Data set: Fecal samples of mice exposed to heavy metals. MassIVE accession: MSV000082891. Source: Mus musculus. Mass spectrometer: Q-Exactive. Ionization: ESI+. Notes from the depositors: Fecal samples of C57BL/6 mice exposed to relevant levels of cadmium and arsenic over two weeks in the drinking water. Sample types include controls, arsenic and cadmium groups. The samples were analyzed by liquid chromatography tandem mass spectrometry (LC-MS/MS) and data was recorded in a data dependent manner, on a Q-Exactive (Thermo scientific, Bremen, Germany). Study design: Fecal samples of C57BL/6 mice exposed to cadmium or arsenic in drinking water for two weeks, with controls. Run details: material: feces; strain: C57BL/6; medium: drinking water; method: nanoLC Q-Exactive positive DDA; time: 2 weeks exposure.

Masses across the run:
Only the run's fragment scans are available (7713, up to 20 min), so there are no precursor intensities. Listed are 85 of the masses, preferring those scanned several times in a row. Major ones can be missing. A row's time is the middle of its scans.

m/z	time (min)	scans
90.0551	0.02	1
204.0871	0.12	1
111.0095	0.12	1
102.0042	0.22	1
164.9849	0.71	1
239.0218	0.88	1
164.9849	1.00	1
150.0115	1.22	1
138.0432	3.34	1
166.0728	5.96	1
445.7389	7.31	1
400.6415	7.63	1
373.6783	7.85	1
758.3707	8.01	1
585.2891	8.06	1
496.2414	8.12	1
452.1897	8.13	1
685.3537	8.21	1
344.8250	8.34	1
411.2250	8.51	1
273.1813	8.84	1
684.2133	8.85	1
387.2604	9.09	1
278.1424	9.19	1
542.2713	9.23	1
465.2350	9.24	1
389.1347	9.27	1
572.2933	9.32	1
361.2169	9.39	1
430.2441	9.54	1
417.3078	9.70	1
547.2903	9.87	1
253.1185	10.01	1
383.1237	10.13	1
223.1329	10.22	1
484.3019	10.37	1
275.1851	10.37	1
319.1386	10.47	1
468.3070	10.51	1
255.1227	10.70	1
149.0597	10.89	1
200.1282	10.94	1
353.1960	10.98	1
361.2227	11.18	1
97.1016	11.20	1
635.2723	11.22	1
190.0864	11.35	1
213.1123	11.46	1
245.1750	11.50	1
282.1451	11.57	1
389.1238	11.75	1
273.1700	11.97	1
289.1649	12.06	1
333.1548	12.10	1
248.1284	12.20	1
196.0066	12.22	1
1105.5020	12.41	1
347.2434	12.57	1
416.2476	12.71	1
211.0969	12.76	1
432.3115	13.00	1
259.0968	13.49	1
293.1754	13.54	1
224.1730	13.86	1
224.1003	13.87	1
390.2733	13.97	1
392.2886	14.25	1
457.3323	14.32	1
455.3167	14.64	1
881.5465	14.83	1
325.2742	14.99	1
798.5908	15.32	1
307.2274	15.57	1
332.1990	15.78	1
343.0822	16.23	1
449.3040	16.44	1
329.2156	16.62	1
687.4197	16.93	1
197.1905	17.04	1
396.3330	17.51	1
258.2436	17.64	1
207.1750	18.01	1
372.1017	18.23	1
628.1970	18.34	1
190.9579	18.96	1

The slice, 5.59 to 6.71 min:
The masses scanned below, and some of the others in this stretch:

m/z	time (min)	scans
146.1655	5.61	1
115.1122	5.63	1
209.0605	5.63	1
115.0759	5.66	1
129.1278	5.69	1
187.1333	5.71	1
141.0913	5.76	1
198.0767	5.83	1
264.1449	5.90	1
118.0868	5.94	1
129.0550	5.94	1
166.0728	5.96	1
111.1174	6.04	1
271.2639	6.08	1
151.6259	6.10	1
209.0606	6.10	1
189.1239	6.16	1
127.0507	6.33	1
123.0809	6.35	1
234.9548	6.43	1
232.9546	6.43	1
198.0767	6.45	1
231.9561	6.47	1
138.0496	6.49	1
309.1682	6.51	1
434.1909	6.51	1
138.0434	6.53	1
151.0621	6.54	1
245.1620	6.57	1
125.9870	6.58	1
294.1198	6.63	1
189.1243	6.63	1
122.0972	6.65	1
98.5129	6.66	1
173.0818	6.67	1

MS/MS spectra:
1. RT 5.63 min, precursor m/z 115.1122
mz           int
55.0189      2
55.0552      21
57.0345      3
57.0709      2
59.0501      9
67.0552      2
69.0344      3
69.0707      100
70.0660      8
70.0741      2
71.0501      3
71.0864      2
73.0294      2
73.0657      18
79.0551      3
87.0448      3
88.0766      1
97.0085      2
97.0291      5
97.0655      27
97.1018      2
Ion C7H15O+, likely [M+H]+ of C7H14O; structure open.
Peak assignments:
- 55.0552 = C4H7+ (loss of C3H8O)
- 59.0501 = C3H7O+ (loss of C4H8)
- 69.0707 = C5H9+ (loss of C2H6O)
- 73.0657 = C4H9O+ (loss of C3H6)

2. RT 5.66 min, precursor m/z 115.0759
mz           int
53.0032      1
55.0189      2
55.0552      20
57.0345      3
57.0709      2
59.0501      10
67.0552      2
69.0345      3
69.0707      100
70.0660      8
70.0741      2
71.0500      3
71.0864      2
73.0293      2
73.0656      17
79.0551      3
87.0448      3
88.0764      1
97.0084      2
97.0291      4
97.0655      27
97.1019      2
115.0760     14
Ion C6H11O2+, likely [M+H]+ of C6H10O2; structure open.
Peak assignments:
- 55.0552 = C4H7+ (loss of C2H4O2)
- 59.0501 = C3H7O+ (loss of C3H4O)
- 69.0707 = C5H9+ (loss of CH2O2)
- 73.0656 = C4H9O+ (loss of C2H2O)
- 97.0655 = C6H9O+ (loss of H2O)
- 115.0760 = C6H11O2+ precursor

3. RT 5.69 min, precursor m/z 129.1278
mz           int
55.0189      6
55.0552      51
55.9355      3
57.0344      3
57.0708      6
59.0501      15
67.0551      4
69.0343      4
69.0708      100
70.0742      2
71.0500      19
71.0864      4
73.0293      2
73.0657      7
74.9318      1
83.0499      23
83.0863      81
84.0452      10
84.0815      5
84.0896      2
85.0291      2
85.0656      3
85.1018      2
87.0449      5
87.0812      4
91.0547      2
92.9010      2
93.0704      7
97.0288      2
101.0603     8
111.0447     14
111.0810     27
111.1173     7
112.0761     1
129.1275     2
Ion C8H17O+, likely [M+H]+ of C8H16O; structure open.
Peak assignments:
- 55.0552 = C4H7+ (loss of C4H10O)
- 57.0708 = C4H9+ (loss of C4H8O)
- 59.0501 = C3H7O+ (loss of C5H10)
- 67.0551 = C5H7+
- 69.0708 = C5H9+ (loss of C3H8O)
- 71.0500 = C4H7O+ (loss of C4H10)
- 73.0657 = C4H9O+ (loss of C4H8)
- 83.0863 = C6H11+ (loss of C2H6O)
- 111.1173 = C8H15+ (loss of H2O)
- 129.1275 = C8H17O+ precursor
Candidates for C8H16O [M+H]+, with the chance of each:
- 1-Octen-3-ol, C=CC(O)CCCCC: 0.11
- 3,4-dimethylhexanal, CCC(C)C(C)CC=O: 0.03
- something else: 0.86

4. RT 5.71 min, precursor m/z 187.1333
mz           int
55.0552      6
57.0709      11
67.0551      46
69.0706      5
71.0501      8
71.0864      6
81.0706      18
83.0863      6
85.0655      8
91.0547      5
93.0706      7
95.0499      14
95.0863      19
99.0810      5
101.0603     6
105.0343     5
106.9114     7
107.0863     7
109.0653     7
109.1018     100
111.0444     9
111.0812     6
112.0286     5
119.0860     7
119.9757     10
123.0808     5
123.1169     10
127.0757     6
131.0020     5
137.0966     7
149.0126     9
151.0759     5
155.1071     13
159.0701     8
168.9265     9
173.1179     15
Ion C10H19O3+, likely [M+H]+ of C10H18O3; structure open.
Peak assignments:
- 55.0552 = C4H7+ (loss of C6H12O3)
- 57.0709 = C4H9+ (loss of C6H10O3)
- 67.0551 = C5H7+ (loss of C5H12O3)
- 69.0706 = C5H9+ (loss of C5H10O3)
- 71.0501 = C4H7O+ (loss of C6H12O2)
- 71.0864 = C5H11+ (loss of C5H8O3)
- 81.0706 = C6H9+ (loss of C4H10O3)
- 83.0863 = C6H11+ (loss of C4H8O3)
- 85.0655 = C5H9O+ (loss of C5H10O2)
- 91.0547 = C7H7+
- 93.0706 = C7H9+
- 95.0499 = C6H7O+
- 95.0863 = C7H11+ (loss of C3H8O3)
- 99.0810 = C6H11O+ (loss of C4H8O2)
- 101.0603 = C5H9O2+ (loss of C5H10O)
- 107.0863 = C8H11+
- 109.0653 = C7H9O+
- 109.1018 = C8H13+ (loss of C2H6O3)
- 111.0812 = C7H11O+ (loss of C3H8O2)
- 119.0860 = C9H11+
- 123.0808 = C8H11O+
- 123.1169 = C9H15+ (loss of CH2O2 + H2O)
- 127.0757 = C7H11O2+ (loss of C3H8O)
- 137.0966 = C9H13O+
- 155.1071 = C9H15O2+ (loss of CH4O)
- 173.1179 = C9H17O3+ (loss of CH2)

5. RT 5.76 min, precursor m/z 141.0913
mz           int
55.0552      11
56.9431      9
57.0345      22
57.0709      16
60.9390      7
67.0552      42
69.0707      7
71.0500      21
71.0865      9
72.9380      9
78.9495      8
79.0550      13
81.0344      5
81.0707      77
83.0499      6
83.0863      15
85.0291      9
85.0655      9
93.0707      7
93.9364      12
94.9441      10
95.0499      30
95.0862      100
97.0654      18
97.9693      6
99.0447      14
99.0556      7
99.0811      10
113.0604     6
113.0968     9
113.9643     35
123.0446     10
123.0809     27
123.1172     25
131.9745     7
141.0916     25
Ion C8H13O2+, likely [M+H]+ of C8H12O2; structure open.
Peak assignments:
- 55.0552 = C4H7+ (loss of C4H6O2)
- 57.0345 = C3H5O+ (loss of C5H8O)
- 57.0709 = C4H9+ (loss of C4H4O2)
- 67.0552 = C5H7+ (loss of C3H6O2)
- 69.0707 = C5H9+ (loss of C3H4O2)
- 71.0500 = C4H7O+ (loss of C4H6O)
- 71.0865 = C5H11+ (loss of C3H2O2)
- 79.0550 = C6H7+ (loss of C2H6O2)
- 81.0344 = C5H5O+ (loss of C3H8O)
- 81.0707 = C6H9+ (loss of C2H4O2)
- 83.0499 = C5H7O+ (loss of C3H6O)
- 83.0863 = C6H11+ (loss of C2H2O2)
- 85.0291 = C4H5O2+ (loss of C4H8)
- 85.0655 = C5H9O+ (loss of C3H4O)
- 93.0707 = C7H9+ (loss of CH4O2)
- 95.0499 = C6H7O+ (loss of C2H6O)
- 95.0862 = C7H11+ (loss of CH2O2)
- 97.0654 = C6H9O+ (loss of C2H4O)
- 99.0447 = C5H7O2+ (loss of C3H6)
- 99.0811 = C6H11O+ (loss of C2H2O)
- 113.0604 = C6H9O2+ (loss of C2H4)
- 113.0968 = C7H13O+ (loss of CO)
- 123.0809 = C8H11O+ (loss of H2O)
- 141.0916 = C8H13O2+ precursor

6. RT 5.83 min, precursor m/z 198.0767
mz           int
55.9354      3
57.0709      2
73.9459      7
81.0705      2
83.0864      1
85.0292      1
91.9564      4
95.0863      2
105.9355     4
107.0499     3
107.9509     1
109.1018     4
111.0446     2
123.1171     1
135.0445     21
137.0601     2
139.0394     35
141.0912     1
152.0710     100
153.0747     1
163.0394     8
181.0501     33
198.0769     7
Ion C9H12NO4+, likely [M+H]+ of C9H11NO4; structure open.
Peak assignments:
- 135.0445 = C8H7O2+ (loss of CH5NO2)
- 139.0394 = C7H7O3+ (loss of C2H5NO)
- 152.0710 = C8H10NO2+ (loss of CH2O2)
- 163.0394 = C9H7O3+ (loss of H2O + NH3)
- 181.0501 = C9H9O4+ (loss of NH3)
- 198.0769 = C9H12NO4+ precursor
Candidates for C9H11NO4 [M+H]+, with the chance of each:
- dopa, NC(Cc1ccc(O)c(O)c1)C(=O)O: 0.22
- something else: 0.78

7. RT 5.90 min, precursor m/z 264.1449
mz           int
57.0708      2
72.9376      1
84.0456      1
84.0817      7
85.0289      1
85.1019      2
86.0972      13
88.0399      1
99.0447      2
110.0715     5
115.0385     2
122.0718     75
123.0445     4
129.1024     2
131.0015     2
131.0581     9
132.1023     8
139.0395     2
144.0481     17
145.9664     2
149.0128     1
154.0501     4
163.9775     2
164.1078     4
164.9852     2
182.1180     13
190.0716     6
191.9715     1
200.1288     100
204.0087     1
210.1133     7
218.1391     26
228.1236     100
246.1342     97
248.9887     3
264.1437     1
Ion C11H22NO6+, likely [M+H]+ of C11H21NO6; structure open.
Peak assignments:
- 84.0817 = C5H10N+ (loss of C6H12O6)
- 86.0972 = C5H12N+ (loss of C6H10O6)
- 132.1023 = C6H14NO2+ (loss of C5H8O4)
- 164.1078 = C10H14NO+
- 182.1180 = C10H16NO2+
- 190.0716 = C7H12NO5+ (loss of C4H10O)
- 200.1288 = C10H18NO3+ (loss of CH2O2 + H2O)
- 210.1133 = C11H16NO3+ (loss of 3 H2O)
- 218.1391 = C10H20NO4+ (loss of CH2O2)
- 228.1236 = C11H18NO4+ (loss of 2 H2O)
- 246.1342 = C11H20NO5+ (loss of H2O)
- 264.1437 = C11H22NO6+ precursor
Candidates for C11H21NO6 [M+H]+, with the chance of each:
- CC(C)CC(NCC(=O)C(O)C(O)CO)C(=O)O: 0.11
- CC(C)CC(NCC1(O)OCC(O)C1O)C(=O)O (in silico): 0.06
- something else: 0.83

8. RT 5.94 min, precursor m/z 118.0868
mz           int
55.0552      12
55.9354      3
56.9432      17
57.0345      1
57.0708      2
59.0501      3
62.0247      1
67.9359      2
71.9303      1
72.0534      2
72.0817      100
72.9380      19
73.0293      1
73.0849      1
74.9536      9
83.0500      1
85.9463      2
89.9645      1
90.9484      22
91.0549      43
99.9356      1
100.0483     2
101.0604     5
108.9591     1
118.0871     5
Ion formula C5H12NO2+; adduct and structure open.
Peak assignments:
- 55.0552 = C4H7+ (loss of CH5NO2)
- 72.0817 = C4H10N+ (loss of CH2O2)
- 101.0604 = C5H9O2+ (loss of NH3)
- 118.0871 = C5H12NO2+ precursor

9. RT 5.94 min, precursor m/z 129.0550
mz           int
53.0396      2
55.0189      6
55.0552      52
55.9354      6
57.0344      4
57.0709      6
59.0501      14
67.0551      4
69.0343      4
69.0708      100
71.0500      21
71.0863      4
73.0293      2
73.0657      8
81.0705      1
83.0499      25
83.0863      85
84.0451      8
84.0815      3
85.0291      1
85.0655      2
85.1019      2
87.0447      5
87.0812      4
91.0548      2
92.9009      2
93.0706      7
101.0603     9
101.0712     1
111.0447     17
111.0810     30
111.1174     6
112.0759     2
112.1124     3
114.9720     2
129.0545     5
Ion formula C6H9O3+; adduct and structure open. Possibly formed in the source.
Peak assignments:
- 55.0189 = C3H3O+ (loss of C3H6O2)
- 55.0552 = C4H7+ (loss of C2H2O3)
- 57.0709 = C4H9+ (loss of C2O3)
- 59.0501 = C3H7O+ (loss of C3H2O2)
- 67.0551 = C5H7+ (loss of CH2O3)
- 71.0500 = C4H7O+ (loss of C2H2O2)
- 73.0657 = C4H9O+ (loss of C2O2)
- 83.0499 = C5H7O+ (loss of CH2O2)
- 87.0447 = C4H7O2+ (loss of C2H2O)
- 101.0603 = C5H9O2+ (loss of CO)
- 111.0447 = C6H7O2+ (loss of H2O)
- 129.0545 = C6H9O3+ precursor

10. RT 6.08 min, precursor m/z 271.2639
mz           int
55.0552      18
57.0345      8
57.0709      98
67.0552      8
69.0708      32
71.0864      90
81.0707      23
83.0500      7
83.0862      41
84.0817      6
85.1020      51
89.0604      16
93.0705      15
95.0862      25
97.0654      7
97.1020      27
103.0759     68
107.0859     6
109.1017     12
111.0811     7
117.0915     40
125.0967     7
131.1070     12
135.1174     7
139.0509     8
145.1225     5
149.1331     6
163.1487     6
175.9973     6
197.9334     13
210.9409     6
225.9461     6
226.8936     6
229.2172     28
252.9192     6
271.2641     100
Ion C17H35O2+, likely [M+H]+ of C17H34O2; structure open.
Peak assignments:
- 55.0552 = C4H7+
- 57.0345 = C3H5O+
- 57.0709 = C4H9+
- 67.0552 = C5H7+
- 69.0708 = C5H9+
- 71.0864 = C5H11+
- 81.0707 = C6H9+
- 83.0500 = C5H7O+
- 83.0862 = C6H11+ (loss of C11H24O2)
- 85.1020 = C6H13+ (loss of C11H22O2)
- 93.0705 = C7H9+
- 95.0862 = C7H11+
- 97.0654 = C6H9O+
- 97.1020 = C7H13+ (loss of C10H22O2)
- 103.0759 = C5H11O2+ (loss of C12H24)
- 107.0859 = C8H11+
- 109.1017 = C8H13+
- 111.0811 = C7H11O+
- 117.0915 = C6H13O2+ (loss of C11H22)
- 125.0967 = C8H13O+
- 131.1070 = C7H15O2+ (loss of C10H20)
- 135.1174 = C10H15+
- 145.1225 = C8H17O2+ (loss of C9H18)
- 149.1331 = C11H17+
- 229.2172 = C14H29O2+ (loss of C3H6)
- 271.2641 = C17H35O2+ precursor
Candidates for C17H34O2 [M+H]+, with the chance of each:
- Methyl hexadecanoate, CCCCCCCCCCCCCCCC(=O)OC: 0.38
- something else: 0.62

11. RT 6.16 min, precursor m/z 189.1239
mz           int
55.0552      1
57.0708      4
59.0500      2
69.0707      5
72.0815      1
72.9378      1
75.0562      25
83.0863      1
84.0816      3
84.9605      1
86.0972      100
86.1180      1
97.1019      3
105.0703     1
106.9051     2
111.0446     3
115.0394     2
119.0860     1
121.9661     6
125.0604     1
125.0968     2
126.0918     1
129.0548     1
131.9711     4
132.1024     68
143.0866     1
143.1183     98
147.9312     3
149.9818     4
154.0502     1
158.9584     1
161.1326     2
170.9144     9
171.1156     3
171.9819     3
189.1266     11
Ion C8H17N2O3+, likely [M+H]+ of C8H16N2O3; structure open. Class: Carboxylic acids and derivatives.
Peak assignments:
- 69.0707 = C5H9+ (loss of C3H8N2O3)
- 75.0562 = C2H7N2O+ (loss of C6H10O2)
- 86.0972 = C5H12N+ (loss of C3H5NO3)
- 132.1024 = C6H14NO2+ (loss of C2H3NO)
- 143.1183 = C7H15N2O+ (loss of CH2O2)
Candidates for C8H16N2O3 [M+H]+, with the chance of each:
- Gly-Ile, CCC(C)C(NC(=O)CN)C(=O)O: 0.15
- Gly-Leu, CC(C)CC(NC(=O)CN)C(=O)O: 0.12
- something else: 0.73

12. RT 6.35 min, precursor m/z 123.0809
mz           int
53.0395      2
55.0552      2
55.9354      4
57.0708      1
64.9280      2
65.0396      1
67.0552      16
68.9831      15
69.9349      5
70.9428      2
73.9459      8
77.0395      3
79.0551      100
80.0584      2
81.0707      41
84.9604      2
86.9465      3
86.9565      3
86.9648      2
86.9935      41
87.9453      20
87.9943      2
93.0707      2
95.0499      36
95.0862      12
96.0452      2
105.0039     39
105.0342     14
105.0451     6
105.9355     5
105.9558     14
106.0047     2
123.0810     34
Ion C8H11O+, likely [M+H]+ of C8H10O; structure open.
Peak assignments:
- 67.0552 = C5H7+ (loss of C3H4O)
- 79.0551 = C6H7+ (loss of C2H4O)
- 81.0707 = C6H9+ (loss of C2H2O)
- 95.0499 = C6H7O+ (loss of C2H4)
- 95.0862 = C7H11+ (loss of CO)
- 123.0810 = C8H11O+ precursor
Candidates for C8H10O [M+H]+, with the chance of each:
- 1-Phenylethanol, CC(O)c1ccccc1: 0.06
- 4-Ethylphenol, CCc1ccc(O)cc1: 0.04
- something else: 0.90

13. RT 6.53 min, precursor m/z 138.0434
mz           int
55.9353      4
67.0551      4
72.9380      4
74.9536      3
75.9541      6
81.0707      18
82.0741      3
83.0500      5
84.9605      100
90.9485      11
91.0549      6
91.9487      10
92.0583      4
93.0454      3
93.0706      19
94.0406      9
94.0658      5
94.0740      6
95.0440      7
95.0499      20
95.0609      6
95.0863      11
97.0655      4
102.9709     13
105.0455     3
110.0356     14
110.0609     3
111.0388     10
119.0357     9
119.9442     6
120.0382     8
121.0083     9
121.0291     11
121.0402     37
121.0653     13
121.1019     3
Small ions: 110.0356 C4H4N3O+. No formula scored well. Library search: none.

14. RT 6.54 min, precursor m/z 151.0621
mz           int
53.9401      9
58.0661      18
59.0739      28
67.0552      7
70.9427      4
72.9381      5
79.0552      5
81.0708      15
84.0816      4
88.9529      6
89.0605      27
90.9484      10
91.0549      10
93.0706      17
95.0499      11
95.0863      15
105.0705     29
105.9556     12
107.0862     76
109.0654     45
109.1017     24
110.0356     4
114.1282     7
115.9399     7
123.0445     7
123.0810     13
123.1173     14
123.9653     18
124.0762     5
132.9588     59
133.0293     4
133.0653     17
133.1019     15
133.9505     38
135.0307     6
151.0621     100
Small ions: 135.0307 C5H3N4O+, 123.0445 C7H7O2+, 109.0654 C7H9O+, 105.0705 C8H9+, 95.0499 C6H7O+, 93.0706 C7H9+, 91.0549 C7H7+, 89.0605 C4H9O2+, 81.0708 C6H9+, 79.0552 C6H7+. No formula scored well. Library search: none.

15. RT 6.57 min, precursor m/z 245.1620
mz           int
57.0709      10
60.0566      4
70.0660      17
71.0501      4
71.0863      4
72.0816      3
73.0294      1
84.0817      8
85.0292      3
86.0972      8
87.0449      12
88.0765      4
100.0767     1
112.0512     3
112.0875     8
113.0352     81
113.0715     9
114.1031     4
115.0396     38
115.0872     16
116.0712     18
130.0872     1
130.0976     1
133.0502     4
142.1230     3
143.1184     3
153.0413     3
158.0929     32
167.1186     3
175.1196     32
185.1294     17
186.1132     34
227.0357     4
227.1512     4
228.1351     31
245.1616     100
Ion C10H21N4O3+, likely [M+H]+ of C10H20N4O3; structure open.
Peak assignments:
- 57.0709 = C4H9+ (loss of C6H12N4O3)
- 70.0660 = C4H8N+ (loss of C6H13N3O3)
- 71.0501 = C4H7O+ (loss of C6H14N4O2)
- 71.0863 = C5H11+ (loss of C5H10N4O3)
- 84.0817 = C5H10N+ (loss of C5H11N3O3)
- 86.0972 = C5H12N+ (loss of C5H9N3O3)
- 87.0449 = C4H7O2+ (loss of C6H14N4O)
- 88.0765 = C4H10NO+ (loss of C6H11N3O2)
- 112.0875 = C5H10N3+ (loss of C5H11NO3)
- 113.0352 = C4H5N2O2+ (loss of C6H16N2O)
- 113.0715 = C5H9N2O+ (loss of C5H12N2O2)
- 114.1031 = C5H12N3+ (loss of C5H9NO3)
- 115.0396 = C5H7O3+ (loss of C5H14N4)
- 115.0872 = C5H11N2O+ (loss of C5H10N2O2)
- 116.0712 = C5H10NO2+ (loss of C5H11N3O)
- 142.1230 = C8H16NO+ (loss of C2H5N3O2)
- 143.1184 = C7H15N2O+ (loss of C3H6N2O2)
- 158.0929 = C6H12N3O2+ (loss of C4H9NO)
- 175.1196 = C6H15N4O2+ (loss of C4H6O)
- 185.1294 = C9H17N2O2+ (loss of CH4N2O)
- 186.1132 = C9H16NO3+ (loss of CH5N3)
- 227.1512 = C10H19N4O2+ (loss of H2O)
- 228.1351 = C10H18N3O3+ (loss of NH3)
- 245.1616 = C10H21N4O3+ precursor
Candidates for C10H20N4O3 [M+H]+, with the chance of each:
- C4:0 N-Acyl Arginine, CCCC(=O)NC(CCCNC(=N)N)C(=O)O (in silico): 0.11
- something else: 0.89

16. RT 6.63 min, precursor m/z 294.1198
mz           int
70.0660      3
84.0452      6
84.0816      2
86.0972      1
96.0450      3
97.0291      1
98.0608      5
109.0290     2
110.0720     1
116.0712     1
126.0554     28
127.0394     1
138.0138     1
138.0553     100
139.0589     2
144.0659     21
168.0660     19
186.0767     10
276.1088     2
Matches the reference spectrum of N-Acetylmuramic Acid. Formula C11H19NO8, ion [M+H]+, structure CC(O)=NC1C(O)OC(CO)C(O)C1OC(C)C(=O)O.
Peak assignments:
- 84.0452 = C4H6NO+
- 96.0450 = C5H6NO+ (loss of C6H14O7)
- 97.0291 = C5H5O2+ (loss of C6H15NO6)
- 98.0608 = C5H8NO+ (loss of C6H12O7)
- 109.0290 = C6H5O2+
- 126.0554 = C6H8NO2+ (loss of C5H12O6)
- 127.0394 = C6H7O3+ (loss of C5H13NO5)
- 138.0553 = C7H8NO2+
- 144.0659 = C6H10NO3+ (loss of C5H10O5)
- 168.0660 = C8H10NO3+
- 186.0767 = C8H12NO4+ (loss of C3H8O4)
- 276.1088 = C11H18NO7+ (loss of H2O)

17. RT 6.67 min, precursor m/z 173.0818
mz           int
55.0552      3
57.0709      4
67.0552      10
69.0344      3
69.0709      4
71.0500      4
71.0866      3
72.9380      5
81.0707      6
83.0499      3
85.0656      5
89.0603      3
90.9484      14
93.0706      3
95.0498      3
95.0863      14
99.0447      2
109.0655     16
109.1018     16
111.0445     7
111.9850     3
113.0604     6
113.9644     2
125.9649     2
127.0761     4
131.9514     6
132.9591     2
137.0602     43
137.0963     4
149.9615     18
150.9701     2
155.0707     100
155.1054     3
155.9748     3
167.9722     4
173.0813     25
Ion formula C8H13O4+; adduct and structure open. Possibly formed in the source.
Peak assignments:
- 67.0552 = C5H7+ (loss of C3H6O4)
- 71.0500 = C4H7O+ (loss of C4H6O3)
- 81.0707 = C6H9+ (loss of C2H4O4)
- 85.0656 = C5H9O+ (loss of C3H4O3)
- 95.0863 = C7H11+ (loss of CH2O4)
- 109.0655 = C7H9O+ (loss of CH2O2 + H2O)
- 111.0445 = C6H7O2+ (loss of C2H6O2)
- 113.0604 = C6H9O2+ (loss of C2H4O2)
- 127.0761 = C7H11O2+ (loss of CH2O2)
- 137.0602 = C8H9O2+ (loss of 2 H2O)
- 155.0707 = C8H11O3+ (loss of H2O)
- 173.0813 = C8H13O4+ precursor

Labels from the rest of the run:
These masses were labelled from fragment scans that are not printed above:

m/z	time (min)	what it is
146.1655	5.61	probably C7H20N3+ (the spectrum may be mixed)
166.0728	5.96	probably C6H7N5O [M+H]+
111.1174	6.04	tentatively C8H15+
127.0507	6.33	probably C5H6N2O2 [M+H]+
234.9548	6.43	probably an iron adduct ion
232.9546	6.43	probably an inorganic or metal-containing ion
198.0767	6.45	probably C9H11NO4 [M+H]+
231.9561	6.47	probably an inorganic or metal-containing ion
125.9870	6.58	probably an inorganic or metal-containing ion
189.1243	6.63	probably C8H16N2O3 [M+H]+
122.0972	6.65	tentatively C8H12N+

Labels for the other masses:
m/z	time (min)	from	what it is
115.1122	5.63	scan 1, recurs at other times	probably C7H14O [M+H]+ (perhaps background, or a peak's tail)
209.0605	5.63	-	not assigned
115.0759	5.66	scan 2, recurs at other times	probably C6H10O2 [M+H]+ (perhaps background, or a peak's tail)
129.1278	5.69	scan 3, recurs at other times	probably C8H16O [M+H]+ (perhaps background, or a peak's tail)
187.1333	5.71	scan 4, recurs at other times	probably C10H18O3 [M+H]+ (perhaps background, or a peak's tail)
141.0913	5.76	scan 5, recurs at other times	probably C8H12O2 [M+H]+ (perhaps background, or a peak's tail)
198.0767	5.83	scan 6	probably C9H11NO4 [M+H]+
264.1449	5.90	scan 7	probably C11H21NO6 [M+H]+
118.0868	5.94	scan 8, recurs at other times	C5H12NO2+ (perhaps background, or a peak's tail)
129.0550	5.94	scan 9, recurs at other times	C6H9O3+ (perhaps background, or a peak's tail)
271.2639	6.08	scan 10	probably C17H34O2 [M+H]+
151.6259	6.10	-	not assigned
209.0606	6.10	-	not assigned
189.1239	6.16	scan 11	probably C8H16N2O3 [M+H]+
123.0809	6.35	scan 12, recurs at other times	probably C8H10O [M+H]+ (perhaps background, or a peak's tail)
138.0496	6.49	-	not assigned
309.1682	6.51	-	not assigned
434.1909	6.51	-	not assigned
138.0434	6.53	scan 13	not assigned
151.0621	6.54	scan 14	not assigned
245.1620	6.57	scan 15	probably C10H20N4O3 [M+H]+
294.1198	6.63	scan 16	putatively N-Acetylmuramic Acid, C11H19NO8 [M+H]+
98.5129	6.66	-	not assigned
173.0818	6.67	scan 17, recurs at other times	C8H13O4+ (perhaps background, or a peak's tail)